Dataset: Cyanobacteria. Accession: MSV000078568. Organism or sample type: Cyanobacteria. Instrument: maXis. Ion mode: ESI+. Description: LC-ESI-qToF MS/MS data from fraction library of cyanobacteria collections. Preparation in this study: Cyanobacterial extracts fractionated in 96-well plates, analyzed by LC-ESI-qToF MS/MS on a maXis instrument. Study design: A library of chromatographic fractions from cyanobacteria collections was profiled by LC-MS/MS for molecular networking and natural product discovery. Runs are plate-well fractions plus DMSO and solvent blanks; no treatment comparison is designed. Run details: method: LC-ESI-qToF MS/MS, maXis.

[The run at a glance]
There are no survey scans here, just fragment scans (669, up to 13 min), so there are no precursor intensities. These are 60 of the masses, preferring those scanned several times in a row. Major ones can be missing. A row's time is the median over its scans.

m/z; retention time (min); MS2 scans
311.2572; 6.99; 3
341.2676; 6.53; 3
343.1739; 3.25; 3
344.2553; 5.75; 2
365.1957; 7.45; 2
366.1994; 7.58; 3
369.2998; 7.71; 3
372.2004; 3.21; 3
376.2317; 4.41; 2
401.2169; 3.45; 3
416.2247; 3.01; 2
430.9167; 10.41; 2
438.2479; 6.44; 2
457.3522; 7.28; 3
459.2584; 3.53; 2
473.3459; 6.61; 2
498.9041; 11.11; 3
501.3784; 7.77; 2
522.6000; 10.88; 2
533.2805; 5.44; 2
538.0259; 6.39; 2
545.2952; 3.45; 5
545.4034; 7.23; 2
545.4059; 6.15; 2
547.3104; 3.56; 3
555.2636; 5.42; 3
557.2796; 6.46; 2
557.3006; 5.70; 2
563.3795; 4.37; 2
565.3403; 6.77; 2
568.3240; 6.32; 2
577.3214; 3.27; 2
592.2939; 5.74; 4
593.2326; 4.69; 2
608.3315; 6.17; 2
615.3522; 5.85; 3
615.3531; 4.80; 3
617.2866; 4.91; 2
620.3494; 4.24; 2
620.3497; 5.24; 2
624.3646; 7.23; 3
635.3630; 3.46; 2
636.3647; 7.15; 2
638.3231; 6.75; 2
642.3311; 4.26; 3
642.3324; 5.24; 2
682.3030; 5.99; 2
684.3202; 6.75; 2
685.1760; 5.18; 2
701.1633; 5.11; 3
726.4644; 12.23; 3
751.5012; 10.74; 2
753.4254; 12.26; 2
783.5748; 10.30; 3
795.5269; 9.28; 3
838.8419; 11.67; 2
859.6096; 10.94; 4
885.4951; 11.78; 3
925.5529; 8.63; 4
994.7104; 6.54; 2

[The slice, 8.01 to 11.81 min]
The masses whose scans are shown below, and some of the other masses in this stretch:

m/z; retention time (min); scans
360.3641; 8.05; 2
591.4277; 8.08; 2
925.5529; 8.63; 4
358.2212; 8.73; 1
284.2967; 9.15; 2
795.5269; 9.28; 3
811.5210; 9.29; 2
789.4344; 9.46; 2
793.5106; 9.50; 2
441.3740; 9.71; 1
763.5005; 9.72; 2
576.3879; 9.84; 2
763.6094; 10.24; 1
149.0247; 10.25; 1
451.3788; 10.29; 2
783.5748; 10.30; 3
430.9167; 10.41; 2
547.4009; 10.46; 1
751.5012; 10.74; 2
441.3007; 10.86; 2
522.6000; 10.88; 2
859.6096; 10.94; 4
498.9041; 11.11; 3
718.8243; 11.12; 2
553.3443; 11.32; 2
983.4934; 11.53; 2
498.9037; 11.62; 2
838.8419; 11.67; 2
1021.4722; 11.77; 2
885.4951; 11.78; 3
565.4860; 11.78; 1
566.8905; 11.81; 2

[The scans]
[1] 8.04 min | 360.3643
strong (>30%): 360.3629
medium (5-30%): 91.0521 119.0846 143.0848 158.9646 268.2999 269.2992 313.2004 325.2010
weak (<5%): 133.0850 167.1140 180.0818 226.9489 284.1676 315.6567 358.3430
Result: [M]+ of C25H46N: Cetalkonium, CCCCCCCCCCCCCCCC[N+](C)(C)Cc1ccccc1, or an isomer much like it.

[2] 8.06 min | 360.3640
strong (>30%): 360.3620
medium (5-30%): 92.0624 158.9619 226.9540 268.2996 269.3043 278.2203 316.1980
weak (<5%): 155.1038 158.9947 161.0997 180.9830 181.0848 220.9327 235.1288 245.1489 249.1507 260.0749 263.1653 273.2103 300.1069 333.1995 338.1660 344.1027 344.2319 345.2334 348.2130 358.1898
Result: Composition C25H46N+; not identified further. This scan alone may not settle the call.

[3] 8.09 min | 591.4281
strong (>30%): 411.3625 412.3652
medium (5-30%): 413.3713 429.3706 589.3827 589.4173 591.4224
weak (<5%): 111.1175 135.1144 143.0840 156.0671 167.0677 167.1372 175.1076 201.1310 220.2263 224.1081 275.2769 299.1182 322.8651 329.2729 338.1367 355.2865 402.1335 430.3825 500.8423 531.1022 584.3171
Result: C35H59O7+; most likely C35H58O7 as [M+H]+. No structure assigned. Confidence 0.77.
Fragment ions: m/z 591.4224 C35H59O7+ precursor | m/z 429.3706 C29H49O2+ | m/z 411.3625 C29H47O+
Structure candidates for C35H58O7 [M+H]+, most likely first: CCC(CCC(C)C1CCC2C3C(=O)C=C4CC(OC5OC(CO)C(O)C(O)C5O)CCC4(C)C3CCC12C)C(C)C (45%) | something else (55%)

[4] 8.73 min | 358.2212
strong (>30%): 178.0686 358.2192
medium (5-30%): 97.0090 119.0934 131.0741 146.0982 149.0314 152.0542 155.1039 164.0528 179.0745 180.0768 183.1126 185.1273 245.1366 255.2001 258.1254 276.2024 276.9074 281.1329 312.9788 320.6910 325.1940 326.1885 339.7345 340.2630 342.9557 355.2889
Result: C22H32NOS+; most likely C22H31NOS as [M+H]+. No structure assigned. This scan alone may not settle the call. Confidence 0.71.
Fragment ions: m/z 358.2192 C22H32NOS+ precursor | m/z 281.1329 C19H21S+ | m/z 245.1366 C16H21S+ | m/z 178.0686 C10H12NS+ | m/z 164.0528 C9H10NS+ | m/z 152.0542 C8H10NS+ | m/z 97.0090 C5H5S+
Structure candidates for C22H31NOS [M+H]+, most likely first: C=CCC(CCC=CC=CCCC=Cc1csc(C2CC2C)n1)OC (in silico) (7%) | C=CCC(O)CCC(C)=CC=CCCC=Cc1csc(C2CC2C)n1 (6%) | something else (87%)

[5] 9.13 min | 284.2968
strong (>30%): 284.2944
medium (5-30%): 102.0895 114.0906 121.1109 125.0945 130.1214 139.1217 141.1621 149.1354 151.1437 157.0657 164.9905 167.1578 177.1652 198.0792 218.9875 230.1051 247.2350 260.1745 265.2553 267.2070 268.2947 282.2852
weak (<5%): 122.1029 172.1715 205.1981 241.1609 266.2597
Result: Composition C18H38NO+; not identified further. This scan alone may not settle the call.

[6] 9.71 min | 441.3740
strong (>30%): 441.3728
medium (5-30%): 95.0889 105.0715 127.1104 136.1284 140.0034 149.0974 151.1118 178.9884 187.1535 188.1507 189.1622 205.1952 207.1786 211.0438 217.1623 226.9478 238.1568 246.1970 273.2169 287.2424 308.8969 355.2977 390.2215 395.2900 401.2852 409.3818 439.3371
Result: Best ion formula, uncertain: C30H49O2+. This scan alone may not settle the call.

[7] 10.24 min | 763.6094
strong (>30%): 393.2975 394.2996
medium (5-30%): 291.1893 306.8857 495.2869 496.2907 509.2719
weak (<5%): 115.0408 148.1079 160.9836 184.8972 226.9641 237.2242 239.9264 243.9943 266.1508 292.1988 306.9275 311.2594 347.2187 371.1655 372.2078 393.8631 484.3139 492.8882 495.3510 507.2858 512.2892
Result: Best ion formula, uncertain: C44H84NaO8+. This scan alone may not settle the call. Confidence 0.75.
Fragment ions: m/z 495.2869 C25H44NaO8+ | m/z 311.2594 C19H35O3+ | m/z 115.0408 C5H7O3+

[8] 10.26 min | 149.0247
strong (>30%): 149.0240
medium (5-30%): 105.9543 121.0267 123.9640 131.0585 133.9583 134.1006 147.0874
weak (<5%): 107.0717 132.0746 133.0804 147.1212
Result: Likely inorganic or metal-containing ion. Confidence 0.80.

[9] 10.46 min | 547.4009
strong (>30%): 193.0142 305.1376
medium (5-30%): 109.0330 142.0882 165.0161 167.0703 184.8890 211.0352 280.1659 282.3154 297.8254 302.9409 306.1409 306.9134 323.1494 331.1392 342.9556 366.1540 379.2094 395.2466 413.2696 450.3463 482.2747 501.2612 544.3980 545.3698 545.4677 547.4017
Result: [M+H]+ of C33H54O6; a weak lead is Tris(2-ethylhexyl)trimellitate, CCCCC(CC)COC(=O)c1ccc(C(=O)OCC(CC)CCCC)c(C(=O)OCC(CC)CCCC)c1 or something close to it. Confidence 0.57.
Fragment ions: m/z 547.4017 C33H55O6+ precursor | m/z 395.2466 C22H35O6+ | m/z 379.2094 C21H31O6+ | m/z 323.1494 C17H23O6+ | m/z 305.1376 C17H21O5+ | m/z 193.0142 C9H5O5+ | m/z 167.0703 C9H11O3+
Structure candidates for C33H54O6 [M+H]+, most likely first: Tris(2-ethylhexyl)trimellitate, CCCCC(CC)COC(=O)c1ccc(C(=O)OCC(CC)CCCC)c(C(=O)OCC(CC)CCCC)c1 (25%) | trioctyl benzene-1,2,4-tricarboxylate, CCCCCCCCOC(=O)c1ccc(C(=O)OCCCCCCCC)c(C(=O)OCCCCCCCC)c1 (18%) | CCCCCC(C)COC(=O)c1ccc(C(=O)OCCC(C)CCCC)c(C(=O)OCCCCC(C)CC)c1 (6%) | something else (51%)

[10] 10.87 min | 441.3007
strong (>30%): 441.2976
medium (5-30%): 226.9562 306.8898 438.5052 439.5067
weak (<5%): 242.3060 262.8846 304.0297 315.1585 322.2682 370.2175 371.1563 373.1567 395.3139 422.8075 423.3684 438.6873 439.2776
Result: Best ion formula, uncertain: C26H42NaO4+.

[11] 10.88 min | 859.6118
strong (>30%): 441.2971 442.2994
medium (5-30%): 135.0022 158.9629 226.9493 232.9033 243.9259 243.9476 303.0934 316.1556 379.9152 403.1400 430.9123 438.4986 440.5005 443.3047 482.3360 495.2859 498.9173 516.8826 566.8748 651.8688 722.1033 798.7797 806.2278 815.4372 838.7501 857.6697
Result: Composition C52H84NaO8+; not identified further. This scan alone may not settle the call. Confidence 0.97.

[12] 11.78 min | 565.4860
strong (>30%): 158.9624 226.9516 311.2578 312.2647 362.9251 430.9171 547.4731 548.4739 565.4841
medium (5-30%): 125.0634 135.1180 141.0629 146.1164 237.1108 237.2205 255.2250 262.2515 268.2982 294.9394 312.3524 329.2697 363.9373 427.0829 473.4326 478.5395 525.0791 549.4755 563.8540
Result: Best ion formula, uncertain: C35H65O5+.
Fragment ions: m/z 565.4841 C35H65O5+ precursor | m/z 547.4731 C35H63O4+ | m/z 473.4326 C32H57O2+ | m/z 329.2697 C19H37O4+ | m/z 311.2578 C19H35O3+ | m/z 237.2205 C16H29O+ | m/z 237.1108 C13H17O4+ | m/z 135.1180 C10H15+

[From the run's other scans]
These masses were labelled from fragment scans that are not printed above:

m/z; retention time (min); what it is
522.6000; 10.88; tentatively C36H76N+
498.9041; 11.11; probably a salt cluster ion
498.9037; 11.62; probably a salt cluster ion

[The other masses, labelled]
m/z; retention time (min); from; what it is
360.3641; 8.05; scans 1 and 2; likely Cetalkonium or an isomer, C25H46N [M]+, usually a lab contaminant
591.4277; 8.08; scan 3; probably C35H58O7 [M+H]+
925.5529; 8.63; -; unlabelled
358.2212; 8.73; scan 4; probably C22H31NOS [M+H]+
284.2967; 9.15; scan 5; probably C18H38NO+
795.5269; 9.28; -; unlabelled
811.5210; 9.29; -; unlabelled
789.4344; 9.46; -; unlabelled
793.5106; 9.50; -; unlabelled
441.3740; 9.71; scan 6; tentatively C30H49O2+
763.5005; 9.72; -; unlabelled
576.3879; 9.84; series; likely an ethoxylated polymer, in a series with steps of C2H4O
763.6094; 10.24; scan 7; tentatively C44H84NaO8+
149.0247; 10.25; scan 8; probably an inorganic or metal-containing ion
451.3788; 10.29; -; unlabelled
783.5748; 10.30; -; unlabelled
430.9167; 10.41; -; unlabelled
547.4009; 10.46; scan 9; tentatively Tris(2-ethylhexyl)trimellitate or an isomer, C33H54O6 [M+H]+, usually a lab contaminant
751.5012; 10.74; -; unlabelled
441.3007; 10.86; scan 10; tentatively C26H42NaO4+
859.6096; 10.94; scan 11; probably C52H84NaO8+
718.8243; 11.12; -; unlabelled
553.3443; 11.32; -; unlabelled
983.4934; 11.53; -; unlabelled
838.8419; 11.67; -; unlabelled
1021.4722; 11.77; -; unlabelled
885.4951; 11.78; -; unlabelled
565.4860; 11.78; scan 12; tentatively C35H65O5+
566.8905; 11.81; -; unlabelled